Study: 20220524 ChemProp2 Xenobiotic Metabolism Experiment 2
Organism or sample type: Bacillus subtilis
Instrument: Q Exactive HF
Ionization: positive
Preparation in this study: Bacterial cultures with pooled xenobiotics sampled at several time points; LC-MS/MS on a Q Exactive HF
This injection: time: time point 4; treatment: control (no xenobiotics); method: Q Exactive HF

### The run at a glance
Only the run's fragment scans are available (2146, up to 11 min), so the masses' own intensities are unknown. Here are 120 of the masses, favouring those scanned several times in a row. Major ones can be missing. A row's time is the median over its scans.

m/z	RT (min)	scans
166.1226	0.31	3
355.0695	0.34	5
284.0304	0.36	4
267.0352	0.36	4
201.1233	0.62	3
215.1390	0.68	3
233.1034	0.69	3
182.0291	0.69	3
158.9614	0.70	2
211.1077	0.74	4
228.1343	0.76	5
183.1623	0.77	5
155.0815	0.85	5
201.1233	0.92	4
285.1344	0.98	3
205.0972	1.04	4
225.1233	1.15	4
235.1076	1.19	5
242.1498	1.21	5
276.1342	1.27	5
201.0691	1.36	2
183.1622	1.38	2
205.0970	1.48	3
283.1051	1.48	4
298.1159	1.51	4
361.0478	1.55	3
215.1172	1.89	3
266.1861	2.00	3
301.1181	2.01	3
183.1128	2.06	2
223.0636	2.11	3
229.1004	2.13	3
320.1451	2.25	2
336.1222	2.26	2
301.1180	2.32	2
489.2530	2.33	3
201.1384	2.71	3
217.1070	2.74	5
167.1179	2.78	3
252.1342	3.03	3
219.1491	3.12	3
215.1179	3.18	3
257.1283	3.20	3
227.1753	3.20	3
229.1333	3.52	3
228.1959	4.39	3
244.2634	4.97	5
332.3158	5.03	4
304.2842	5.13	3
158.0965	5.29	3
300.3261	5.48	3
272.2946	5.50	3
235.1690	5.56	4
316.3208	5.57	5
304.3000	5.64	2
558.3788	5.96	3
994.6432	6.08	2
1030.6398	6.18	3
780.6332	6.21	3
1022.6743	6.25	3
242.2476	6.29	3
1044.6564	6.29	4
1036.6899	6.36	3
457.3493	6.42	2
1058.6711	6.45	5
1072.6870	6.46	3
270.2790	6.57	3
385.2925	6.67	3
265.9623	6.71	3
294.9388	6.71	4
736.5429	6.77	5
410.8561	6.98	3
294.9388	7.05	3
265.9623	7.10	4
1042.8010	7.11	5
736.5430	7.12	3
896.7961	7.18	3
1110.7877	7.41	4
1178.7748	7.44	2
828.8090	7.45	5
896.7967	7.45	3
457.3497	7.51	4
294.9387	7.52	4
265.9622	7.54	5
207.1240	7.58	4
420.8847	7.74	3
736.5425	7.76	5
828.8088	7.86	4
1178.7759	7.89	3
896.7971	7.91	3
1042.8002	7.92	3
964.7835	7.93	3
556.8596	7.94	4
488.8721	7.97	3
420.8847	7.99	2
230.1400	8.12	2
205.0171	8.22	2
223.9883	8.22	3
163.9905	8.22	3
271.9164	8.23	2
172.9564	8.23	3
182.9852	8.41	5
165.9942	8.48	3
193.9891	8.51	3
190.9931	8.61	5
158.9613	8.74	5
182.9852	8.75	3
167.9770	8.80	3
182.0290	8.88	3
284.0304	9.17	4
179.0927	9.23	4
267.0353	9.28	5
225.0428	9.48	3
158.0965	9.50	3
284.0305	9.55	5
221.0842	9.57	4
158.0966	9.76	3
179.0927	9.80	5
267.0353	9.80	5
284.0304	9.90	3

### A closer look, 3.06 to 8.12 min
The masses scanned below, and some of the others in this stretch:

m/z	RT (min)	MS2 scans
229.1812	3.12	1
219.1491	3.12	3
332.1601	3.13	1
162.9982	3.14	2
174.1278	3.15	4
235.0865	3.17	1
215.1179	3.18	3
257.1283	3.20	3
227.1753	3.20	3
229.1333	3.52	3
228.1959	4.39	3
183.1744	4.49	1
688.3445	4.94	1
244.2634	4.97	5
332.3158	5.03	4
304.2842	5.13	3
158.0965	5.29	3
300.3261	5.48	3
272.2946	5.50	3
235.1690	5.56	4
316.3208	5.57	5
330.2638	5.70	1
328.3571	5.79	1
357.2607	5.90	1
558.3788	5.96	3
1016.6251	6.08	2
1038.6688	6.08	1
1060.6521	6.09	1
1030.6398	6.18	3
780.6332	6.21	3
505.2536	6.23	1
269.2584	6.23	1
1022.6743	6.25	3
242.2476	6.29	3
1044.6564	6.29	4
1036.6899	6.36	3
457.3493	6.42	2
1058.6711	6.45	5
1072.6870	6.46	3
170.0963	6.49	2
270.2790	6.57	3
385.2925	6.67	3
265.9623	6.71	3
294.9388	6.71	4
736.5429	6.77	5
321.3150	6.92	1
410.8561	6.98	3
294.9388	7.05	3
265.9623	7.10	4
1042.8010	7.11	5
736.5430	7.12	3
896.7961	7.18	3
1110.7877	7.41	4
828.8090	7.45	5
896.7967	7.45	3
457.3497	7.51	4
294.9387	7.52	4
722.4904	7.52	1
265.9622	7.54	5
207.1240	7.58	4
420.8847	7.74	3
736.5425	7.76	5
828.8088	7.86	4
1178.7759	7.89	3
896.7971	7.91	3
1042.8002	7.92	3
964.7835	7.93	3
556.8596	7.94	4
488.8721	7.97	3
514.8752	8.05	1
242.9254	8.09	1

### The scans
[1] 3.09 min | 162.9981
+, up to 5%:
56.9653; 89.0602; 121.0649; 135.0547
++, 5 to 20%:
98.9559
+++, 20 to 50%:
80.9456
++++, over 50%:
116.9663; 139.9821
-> Likely inorganic or metal-containing ion. Estimated probability 0.80.

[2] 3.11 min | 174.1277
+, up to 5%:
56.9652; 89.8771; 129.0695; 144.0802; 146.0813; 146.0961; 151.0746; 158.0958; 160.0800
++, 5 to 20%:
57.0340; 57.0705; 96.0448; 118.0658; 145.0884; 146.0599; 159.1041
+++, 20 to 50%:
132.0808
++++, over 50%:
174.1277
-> Likely 2,2,4-Trimethyl-1,2-dihydroquinoline, CC1=CC(C)(C)Nc2ccccc21 (C12H15N, [M+H]+). Estimated probability 0.74.
Possible structures for C12H15N [M+H]+ (probability): 2,2,4-Trimethyl-1,2-dihydroquinoline, CC1=CC(C)(C)Nc2ccccc21 0.74; none of these 0.26
Fragment ions: 57.0705: C4H9+ (C8H7N lost); 118.0658: C8H8N+ (C4H8 lost); 129.0695: C10H9+ (C2H7N lost); 132.0808: C9H10N+ (C3H6 lost); 144.0802: C10H10N+ (C2H6 lost); 145.0884: C10H11N+•; 146.0961: C10H12N+ (C2H4 lost); 158.0958: C11H12N+ (CH4 lost); 159.1041: C11H13N+•; 174.1277: precursor

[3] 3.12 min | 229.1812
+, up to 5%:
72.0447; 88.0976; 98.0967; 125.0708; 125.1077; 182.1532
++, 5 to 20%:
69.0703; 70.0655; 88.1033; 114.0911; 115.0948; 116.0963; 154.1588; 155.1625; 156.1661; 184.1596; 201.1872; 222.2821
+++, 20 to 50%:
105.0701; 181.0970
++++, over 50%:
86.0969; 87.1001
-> Ion formula probably C12H23N2O2+. What was isolated is the M+2 isotope of that ion.

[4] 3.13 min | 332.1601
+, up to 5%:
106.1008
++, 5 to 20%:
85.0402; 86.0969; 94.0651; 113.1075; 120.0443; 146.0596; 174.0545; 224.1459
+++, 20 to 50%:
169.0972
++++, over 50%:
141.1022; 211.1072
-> Ion formula probably C17H22N3O4+. Estimated probability 0.70.
Fragment ions: 85.0402: C3H5N2O+; 86.0969: C5H12N+; 94.0651: C6H8N+; 113.1075: C6H13N2+; 120.0443: C7H6NO+; 141.1022: C7H13N2O+ (C10H9NO3 lost); 146.0596: C9H8NO+ (C8H14N2O3 lost); 169.0972: C8H13N2O2+ (C9H9NO2 lost); 174.0545: C10H8NO2+ (C7H14N2O2 lost); 211.1072: C10H15N2O3+ (C7H7NO lost)

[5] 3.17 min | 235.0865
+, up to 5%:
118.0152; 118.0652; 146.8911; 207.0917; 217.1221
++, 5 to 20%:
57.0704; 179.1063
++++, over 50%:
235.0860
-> Ion formula probably C15H11N2O+. This scan alone may not settle the call.

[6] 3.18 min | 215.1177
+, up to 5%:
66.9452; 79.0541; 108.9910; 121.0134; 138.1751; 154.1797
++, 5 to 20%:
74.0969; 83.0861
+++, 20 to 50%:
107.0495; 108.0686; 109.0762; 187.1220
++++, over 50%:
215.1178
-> Likely formula C13H14N2O ([M+H]+, ion C13H15N2O+). Estimated probability 0.91.
Possible structures for C13H14N2O [M+H]+ (probability): 2-[(4-aminoanilino)methyl]phenol, Nc1ccc(NCc2ccccc2O)cc1 0.21; 4-[(4-aminoanilino)methyl]phenol, Nc1ccc(NCc2ccc(O)cc2)cc1 0.04; none of these 0.75
Fragment ions: 79.0541: C6H7+ (C7H8N2O lost); 83.0861: C6H11+ (C7H4N2O lost); 107.0495: C7H7O+ (C6H8N2 lost); 108.0686: C6H8N2+•; 109.0762: C6H9N2+ (C7H6O lost); 215.1178: precursor

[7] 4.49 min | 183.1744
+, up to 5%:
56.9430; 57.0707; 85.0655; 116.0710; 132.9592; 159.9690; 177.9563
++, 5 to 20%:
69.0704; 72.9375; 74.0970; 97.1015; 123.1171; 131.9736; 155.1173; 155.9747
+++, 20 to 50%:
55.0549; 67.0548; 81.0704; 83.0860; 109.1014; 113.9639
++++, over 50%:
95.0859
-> Likely formula C12H22O ([M+H]+, ion C12H23O+). Estimated probability 0.70.
Fragment ions: 55.0549: C4H7+ (C8H16O lost); 67.0548: C5H7+ (C7H16O lost); 69.0704: C5H9+ (C7H14O lost); 81.0704: C6H9+ (C6H14O lost); 83.0860: C6H11+ (C6H12O lost); 95.0859: C7H11+ (C5H12O lost); 97.1015: C7H13+ (C5H10O lost); 109.1014: C8H13+ (C4H10O lost); 123.1171: C9H15+ (C3H8O lost)

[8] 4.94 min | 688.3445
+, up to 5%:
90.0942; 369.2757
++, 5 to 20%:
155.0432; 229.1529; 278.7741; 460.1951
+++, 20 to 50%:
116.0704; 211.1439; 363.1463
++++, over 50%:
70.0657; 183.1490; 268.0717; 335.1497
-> Ion formula probably C36H46N7O7+. Estimated probability 0.50.
Fragment ions: 70.0657: C4H8N+; 116.0704: C5H10NO2+; 183.1490: C10H19N2O+; 211.1439: C11H19N2O2+; 268.0717: C14H10N3O3+; 363.1463: C20H19N4O3+; 460.1951: C20H26N7O6+

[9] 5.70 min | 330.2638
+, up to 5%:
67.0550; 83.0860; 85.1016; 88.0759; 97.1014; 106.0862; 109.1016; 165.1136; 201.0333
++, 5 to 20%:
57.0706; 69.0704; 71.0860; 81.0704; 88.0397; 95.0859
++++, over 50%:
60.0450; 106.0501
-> Likely formula C18H35NO4 ([M+H]+, ion C18H36NO4+). Estimated probability 1.00.
Fragment ions: 57.0706: C4H9+; 60.0450: C2H6NO+; 69.0704: C5H9+; 71.0860: C5H11+; 81.0704: C6H9+; 85.1016: C6H13+; 88.0397: C3H6NO2+; 88.0759: C4H10NO+; 95.0859: C7H11+; 106.0501: C3H8NO3+

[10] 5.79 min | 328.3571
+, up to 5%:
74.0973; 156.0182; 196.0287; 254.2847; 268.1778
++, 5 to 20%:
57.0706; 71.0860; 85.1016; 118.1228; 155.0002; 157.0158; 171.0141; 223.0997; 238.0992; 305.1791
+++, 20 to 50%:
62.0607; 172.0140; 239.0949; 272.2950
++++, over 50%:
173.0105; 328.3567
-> Neutral losses: C4H8 to 272.2950. Low-mass fragments fit 118.1228 C6H16NO+, 85.1016 C6H13+, 71.0860 C5H11+.

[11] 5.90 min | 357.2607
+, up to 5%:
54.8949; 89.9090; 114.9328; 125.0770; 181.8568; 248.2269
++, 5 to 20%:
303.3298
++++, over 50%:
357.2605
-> Composition C18H38NaO5+; not identified further. Another ion of the same compound would help confirm this.

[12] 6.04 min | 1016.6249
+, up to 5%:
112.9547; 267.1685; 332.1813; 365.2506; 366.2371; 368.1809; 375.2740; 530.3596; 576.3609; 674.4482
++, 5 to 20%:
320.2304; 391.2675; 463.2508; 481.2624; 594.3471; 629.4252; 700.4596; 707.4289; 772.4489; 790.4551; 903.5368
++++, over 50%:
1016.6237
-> Composition C50H87N7NaO13+; not identified further. Estimated probability 0.99. Likely class: Peptidomimetics.
Fragment ions: 267.1685: C12H24N2NaO3+; 365.2506: C14H33N6O5+; 1016.6237: precursor

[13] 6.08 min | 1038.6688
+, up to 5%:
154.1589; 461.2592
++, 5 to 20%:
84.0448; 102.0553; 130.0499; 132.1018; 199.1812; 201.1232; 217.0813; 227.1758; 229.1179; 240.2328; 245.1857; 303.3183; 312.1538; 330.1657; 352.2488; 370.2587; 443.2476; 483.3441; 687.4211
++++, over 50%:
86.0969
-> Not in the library, but it fragments like Surfactin C (CC(C)CCCCCCCCCC1CC(=O)NC(CCC(=O)O)C(=O)NC(CC(C)C)C(=O)NC(CC(C)C)C(=O)NC(C(C)C)C(=O)NC(CC(=O)O)C(=O)NC(CC(C)C)C(=O)NC(CC(C)C)C(=O)O1) offset by +1.9793 = +O -CH2. So [M+H]+ of C52H91N7O14. Treat the relationship as a lead only.
Fragment ions: 84.0448: C4H6NO+; 86.0969: C5H12N+; 102.0553: C4H8NO2+; 130.0499: C5H8NO3+; 132.1018: C6H14NO2+; 154.1589: C10H20N+; 199.1812: C11H23N2O+; 201.1232: C9H17N2O3+; 217.0813: C8H13N2O5+; 227.1758: C12H23N2O2+; 229.1179: C10H17N2O4+; 240.2328: C15H30NO+; 245.1857: C12H25N2O3+; 330.1657: C14H24N3O6+; 352.2488: C20H34NO4+; 370.2587: C20H36NO5+

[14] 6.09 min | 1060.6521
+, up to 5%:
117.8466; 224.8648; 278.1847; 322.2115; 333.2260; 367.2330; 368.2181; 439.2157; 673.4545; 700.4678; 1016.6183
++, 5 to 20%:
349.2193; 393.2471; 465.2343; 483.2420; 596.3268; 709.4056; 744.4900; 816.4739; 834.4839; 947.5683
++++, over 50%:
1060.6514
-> Comes out with scan 13, and the two masses fit one molecule, C52H91N7O14, as [M+H]+ there and [M+Na]+ here. That would make the ion C52H91N7NaO14+.
Fragment ions: 278.1847: C13H25N3NaO2+; 333.2260: C16H30N4NaO2+; 349.2193: C13H29N6O5+; 700.4678: C41H63N3NaO5+; 709.4056: C38H58N2NaO9+; 1016.6183: C51H87N5NaO14+ (CH4N2 lost); 1060.6514: precursor

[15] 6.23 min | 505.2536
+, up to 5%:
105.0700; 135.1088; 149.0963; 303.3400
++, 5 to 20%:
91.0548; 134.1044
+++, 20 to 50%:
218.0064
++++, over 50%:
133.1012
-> Candidate ion formulas, none certain: C22H43NaO9P+ 0.48; C26H37N2O8+ 0.20. Low-mass fragments fit 133.1012 C10H13+, 91.0548 C7H7+.

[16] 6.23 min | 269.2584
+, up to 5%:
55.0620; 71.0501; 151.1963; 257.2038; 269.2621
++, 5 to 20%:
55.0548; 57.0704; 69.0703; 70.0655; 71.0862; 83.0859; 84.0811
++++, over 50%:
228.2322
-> Composition C16H33N2O+; not identified further. Estimated probability 0.99.
Fragment ions: 55.0548: C4H7+; 57.0704: C4H9+; 69.0703: C5H9+; 70.0655: C4H8N+ (C12H25NO lost); 71.0501: C4H7O+ (C12H26N2 lost); 71.0862: C5H11+ (C11H22N2O lost); 83.0859: C6H11+ (C10H22N2O lost); 84.0811: C5H10N+ (C11H23NO lost); 228.2322: C14H30NO+ (C2H3N lost); 269.2621: precursor

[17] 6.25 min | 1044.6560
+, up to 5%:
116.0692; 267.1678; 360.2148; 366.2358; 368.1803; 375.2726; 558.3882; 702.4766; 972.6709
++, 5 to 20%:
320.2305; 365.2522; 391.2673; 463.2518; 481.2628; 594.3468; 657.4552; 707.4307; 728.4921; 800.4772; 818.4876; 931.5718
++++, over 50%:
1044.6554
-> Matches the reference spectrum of Surfactin B. Formula C52H91N7O13, ion [M+Na]+, structure CC(C)CCCCCCCCC1CC(=O)NC(CCC(=O)O)C(=O)NC(CC(C)C)C(=O)NC(CC(C)C)C(=O)NC(C(C)C)C(=O)NC(CC(=O)O)C(=O)NC(CC(C)C)C(=O)NC(CC(C)C)C(=O)O1. Branching and double-bond position are not determined by this spectrum. Belongs to Organic acids and derivatives / Peptidomimetics.
Fragment ions: 267.1678: C12H24N2NaO3+; 931.5718: C46H80N6NaO12+ (C6H11NO lost); 1044.6554: precursor

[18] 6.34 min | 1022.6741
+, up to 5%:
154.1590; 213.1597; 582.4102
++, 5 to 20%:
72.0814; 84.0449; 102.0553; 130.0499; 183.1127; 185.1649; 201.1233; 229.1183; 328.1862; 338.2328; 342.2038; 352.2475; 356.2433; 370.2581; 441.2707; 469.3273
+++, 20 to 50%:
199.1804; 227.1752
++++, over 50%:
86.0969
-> Comes out with scan 17, and together they fit one molecule, C52H91N7O13, as [M+Na]+ there and [M+H]+ here. That would make the ion C52H92N7O13+.
Possible structures for C52H91N7O13 [M+H]+ (probability): CC(C)CCCCCCCCCC1CC(=O)NC(CCC(=O)O)C(=O)NC(CC(C)C)C(=O)NC(CC(C)C)C(=O)NC(C(C)C)C(=O)NC(CC(=O)O)C(=O)NC(CC(C)C)C(=O)NC(C(C)C)C(=O)O1 0.44; CCC(C)CCCCCCCCC1CC(=O)NC(CCC(=O)O)C(=O)NC(CC(C)C)C(=O)NC(CC(C)C)C(=O)NC(C(C)C)C(=O)NC(CC(=O)O)C(=O)NC(CC(C)C)C(=O)NC(C(C)C)C(=O)O1 0.12; CCCCCCCCCCCCCC1OC(=O)C(CC(C)C)NC(=O)C(CC(C)C)NC(=O)C(CC(=O)O)NC(=O)C(C(C)C)NC(=O)C(CC(C)C)NC(=O)C(C(C)C)NC(=O)C(CCC(=O)O)NC1=O 0.04; none of these 0.40
Fragment ions: 72.0814: C4H10N+; 84.0449: C4H6NO+; 86.0969: C5H12N+; 102.0553: C4H8NO2+; 130.0499: C5H8NO3+; 154.1590: C10H20N+; 183.1127: C9H15N2O2+; 185.1649: C10H21N2O+; 199.1804: C11H23N2O+; 201.1233: C9H17N2O3+; 213.1597: C11H21N2O2+; 227.1752: C12H23N2O2+; 229.1183: C10H17N2O4+; 328.1862: C15H26N3O5+; 338.2328: C19H32NO4+; 342.2038: C17H24N7O+; 356.2433: C19H34NO5+; 469.3273: C25H45N2O6+

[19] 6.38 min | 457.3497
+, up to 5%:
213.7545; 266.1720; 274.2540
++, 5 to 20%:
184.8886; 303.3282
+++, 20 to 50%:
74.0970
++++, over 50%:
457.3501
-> Composition C24H50NaO6+; not identified further. Another ion of the same compound would help confirm this.

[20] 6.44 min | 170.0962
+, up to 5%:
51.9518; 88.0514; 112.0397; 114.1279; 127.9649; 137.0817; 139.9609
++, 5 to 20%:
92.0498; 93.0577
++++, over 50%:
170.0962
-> Composition C12H12N+; not identified further. Estimated probability 0.98. Likely class: Benzene and substituted derivatives. This scan alone may not settle the call.
Fragment ions: 92.0498: C6H6N+ (C6H6 lost); 93.0577: C6H7N+•; 170.0962: precursor

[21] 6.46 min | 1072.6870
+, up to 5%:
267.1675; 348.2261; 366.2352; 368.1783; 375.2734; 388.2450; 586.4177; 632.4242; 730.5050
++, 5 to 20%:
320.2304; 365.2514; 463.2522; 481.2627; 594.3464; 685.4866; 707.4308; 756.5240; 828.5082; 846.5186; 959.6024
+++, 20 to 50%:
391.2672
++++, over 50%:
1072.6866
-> Surfactin D, CC(C)CCCCCCCCCCC1CC(=O)NC(CCC(=O)O)C(=O)NC(CC(C)C)C(=O)NC(CC(C)C)C(=O)NC(C(C)C)C(=O)NC(CC(=O)O)C(=O)NC(CC(C)C)C(=O)NC(CC(C)C)C(=O)O1 or a close isomer (C54H95N7O13, [M+Na]+). Estimated probability 0.92. Likely class: Peptidomimetics.
Possible structures for C54H95N7O13 [M+Na]+ (probability): Surfactin D, CC(C)CCCCCCCCCCC1CC(=O)NC(CCC(=O)O)C(=O)NC(CC(C)C)C(=O)NC(CC(C)C)C(=O)NC(C(C)C)C(=O)NC(CC(=O)O)C(=O)NC(CC(C)C)C(=O)NC(CC(C)C)C(=O)O1 0.35; CCC(C)CCCCCCCCC1CC(=O)NC(CCC(=O)OC)C(=O)NC(CC(C)C)C(=O)NC(CC(C)C)C(=O)NC(C(C)C)C(=O)NC(CC(=O)O)C(=O)NC(CC(C)C)C(=O)NC(CC(C)C)C(=O)O1 0.09; CCCC1NC(=O)C(CCC(=O)O)NC(=O)CC(CCCCCCCCCCCC(C)C)OC(=O)C(C(C)C)NC(=O)C(CC(C)C)NC(=O)C(CC(=O)O)NC(=O)C(CC(C)C)NC(=O)C(CC(C)C)NC1=O 0.07; CCC(C)C1NC(=O)C(CC(C)C)NC(=O)C(CC(=O)O)NC(=O)C(C(C)C)NC(=O)C(CC(C)C)NC(=O)C(CC(C)C)NC(=O)C(CCC(=O)O)NC(=O)CC(CCCCCCCCCCC(C)C)OC1=O (in silico) 0.04; CCC(C)CCCCCCCCC1CC(=O)NC(CCC(=O)OC)C(=O)NC(CC(C)C)C(=O)NC(CC(C)C)C(=O)NC(C(C)C)C(=O)NC(CC(=O)O)C(=O)NC(CC(C)C)C(=O)NC(C(C)CC)C(=O)O1 0.04; none of these 0.41
Fragment ions: 348.2261: C17H31N3NaO3+; 365.2514: C14H33N6O5+; 366.2352: C14H32N5O6+; 368.1783: C12H26N5O8+; 959.6024: C48H84N6NaO12+ (C6H11NO lost); 1072.6866: precursor

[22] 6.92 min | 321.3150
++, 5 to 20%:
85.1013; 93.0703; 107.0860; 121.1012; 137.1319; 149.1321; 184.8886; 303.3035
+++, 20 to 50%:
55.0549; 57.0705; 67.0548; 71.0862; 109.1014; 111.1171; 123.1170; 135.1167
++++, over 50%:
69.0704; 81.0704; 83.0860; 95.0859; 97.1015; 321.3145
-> Composition C22H41O+; not identified further. Estimated probability 1.00. Likely class: Fatty Acyls.
Fragment ions: 55.0549: C4H7+; 57.0705: C4H9+; 67.0548: C5H7+; 69.0704: C5H9+; 71.0862: C5H11+; 81.0704: C6H9+; 83.0860: C6H11+; 85.1013: C6H13+; 93.0703: C7H9+; 95.0859: C7H11+; 97.1015: C7H13+; 107.0860: C8H11+; 109.1014: C8H13+; 111.1171: C8H15+; 121.1012: C9H13+; 123.1170: C9H15+ (C13H26O lost); 135.1167: C10H15+ (C12H26O lost); 137.1319: C10H17+ (C12H24O lost); 149.1321: C11H17+ (C11H24O lost); 321.3145: precursor

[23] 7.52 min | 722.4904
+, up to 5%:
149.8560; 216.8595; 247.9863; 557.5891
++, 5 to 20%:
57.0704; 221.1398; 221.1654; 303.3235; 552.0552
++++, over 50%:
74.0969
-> Low-mass fragments fit 74.0969 C4H12N+, 57.0704 C4H9+.

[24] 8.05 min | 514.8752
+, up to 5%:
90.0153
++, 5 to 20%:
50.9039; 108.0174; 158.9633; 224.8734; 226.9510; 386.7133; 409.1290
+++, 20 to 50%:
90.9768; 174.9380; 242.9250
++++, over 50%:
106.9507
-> Likely inorganic or metal-containing ion. Estimated probability 0.80.

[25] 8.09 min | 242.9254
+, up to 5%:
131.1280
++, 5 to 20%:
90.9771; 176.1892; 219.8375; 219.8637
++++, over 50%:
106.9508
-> Likely inorganic or metal-containing ion. Estimated probability 0.65.

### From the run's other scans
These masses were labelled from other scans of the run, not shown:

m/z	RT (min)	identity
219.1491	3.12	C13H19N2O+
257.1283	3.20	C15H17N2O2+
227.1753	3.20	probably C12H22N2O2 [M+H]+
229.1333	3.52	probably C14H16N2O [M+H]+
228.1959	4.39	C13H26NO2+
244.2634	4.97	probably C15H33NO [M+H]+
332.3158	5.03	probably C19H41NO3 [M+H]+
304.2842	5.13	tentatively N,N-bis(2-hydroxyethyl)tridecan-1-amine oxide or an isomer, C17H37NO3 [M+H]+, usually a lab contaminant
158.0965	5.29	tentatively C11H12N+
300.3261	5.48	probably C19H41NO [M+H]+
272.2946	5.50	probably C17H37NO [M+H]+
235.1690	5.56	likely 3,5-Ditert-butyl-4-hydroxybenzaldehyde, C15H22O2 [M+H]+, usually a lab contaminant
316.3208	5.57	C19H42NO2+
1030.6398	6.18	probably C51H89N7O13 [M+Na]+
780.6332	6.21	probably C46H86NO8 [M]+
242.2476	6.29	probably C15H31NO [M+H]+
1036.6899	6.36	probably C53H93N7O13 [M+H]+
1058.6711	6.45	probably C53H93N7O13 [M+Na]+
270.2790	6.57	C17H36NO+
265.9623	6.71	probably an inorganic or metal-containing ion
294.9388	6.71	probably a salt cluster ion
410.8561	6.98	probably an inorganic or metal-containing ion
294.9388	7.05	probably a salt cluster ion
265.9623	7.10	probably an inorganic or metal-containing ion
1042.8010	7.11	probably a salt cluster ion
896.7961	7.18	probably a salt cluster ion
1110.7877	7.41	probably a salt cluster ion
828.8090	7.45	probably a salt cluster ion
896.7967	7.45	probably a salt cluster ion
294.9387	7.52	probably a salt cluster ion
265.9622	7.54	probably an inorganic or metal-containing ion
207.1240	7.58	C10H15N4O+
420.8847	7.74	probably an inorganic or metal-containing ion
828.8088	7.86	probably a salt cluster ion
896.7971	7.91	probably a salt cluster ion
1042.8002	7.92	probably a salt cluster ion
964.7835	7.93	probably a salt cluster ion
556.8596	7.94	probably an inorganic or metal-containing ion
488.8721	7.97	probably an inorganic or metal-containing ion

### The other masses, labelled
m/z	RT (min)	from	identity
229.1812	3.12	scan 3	perhaps an isotope peak of C12H23N2O2+
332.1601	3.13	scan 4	tentatively C17H22N3O4+
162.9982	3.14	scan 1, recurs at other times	probably an inorganic or metal-containing ion (perhaps background, or a peak's tail)
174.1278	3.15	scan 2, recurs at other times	likely 2,2,4-Trimethyl-1,2-dihydroquinoline, C12H15N [M+H]+, usually a lab contaminant (perhaps background, or a peak's tail)
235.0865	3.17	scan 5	tentatively C15H11N2O+
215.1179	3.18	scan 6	probably C13H14N2O [M+H]+
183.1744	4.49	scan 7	probably C12H22O [M+H]+
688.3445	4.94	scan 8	tentatively C36H46N7O7+
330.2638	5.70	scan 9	probably C18H35NO4 [M+H]+
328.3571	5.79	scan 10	unknown
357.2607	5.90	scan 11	probably C18H38NaO5+
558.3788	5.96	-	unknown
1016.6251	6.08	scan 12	C50H87N7NaO13+
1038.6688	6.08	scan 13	probably C52H91N7O14 [M+H]+
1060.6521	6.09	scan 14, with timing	probably [M+Na]+ of the molecule that gives 1038.6688 (C52H91N7O14)
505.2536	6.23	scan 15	unknown
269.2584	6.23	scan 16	C16H33N2O+
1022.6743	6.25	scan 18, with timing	probably [M+H]+ of the molecule that gives 1044.6564 (putatively Surfactin B or an isomer)
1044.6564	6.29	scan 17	putatively Surfactin B or an isomer, C52H91N7O13 [M+Na]+
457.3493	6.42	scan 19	probably C24H50NaO6+
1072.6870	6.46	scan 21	Surfactin D or an isomer, C54H95N7O13 [M+Na]+
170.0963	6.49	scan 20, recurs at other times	probably C12H12N+ (perhaps background, or a peak's tail)
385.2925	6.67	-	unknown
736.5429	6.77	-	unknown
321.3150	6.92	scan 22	C22H41O+
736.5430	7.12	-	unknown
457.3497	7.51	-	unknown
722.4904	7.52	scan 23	unknown
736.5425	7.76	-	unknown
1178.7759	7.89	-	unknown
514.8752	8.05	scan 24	probably an inorganic or metal-containing ion
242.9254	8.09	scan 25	probably an inorganic or metal-containing ion

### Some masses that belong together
- At 6.08 min, 2 masses probably come from one molecule, C52H91N7O14: 1038.6688 [M+H]+ and 1060.6521 [M+Na]+.
- At 6.29 min, 2 masses probably come from one molecule, putatively Surfactin B or an isomer (C52H91N7O13): 1044.6564 [M+Na]+ and 1022.6743 [M+H]+.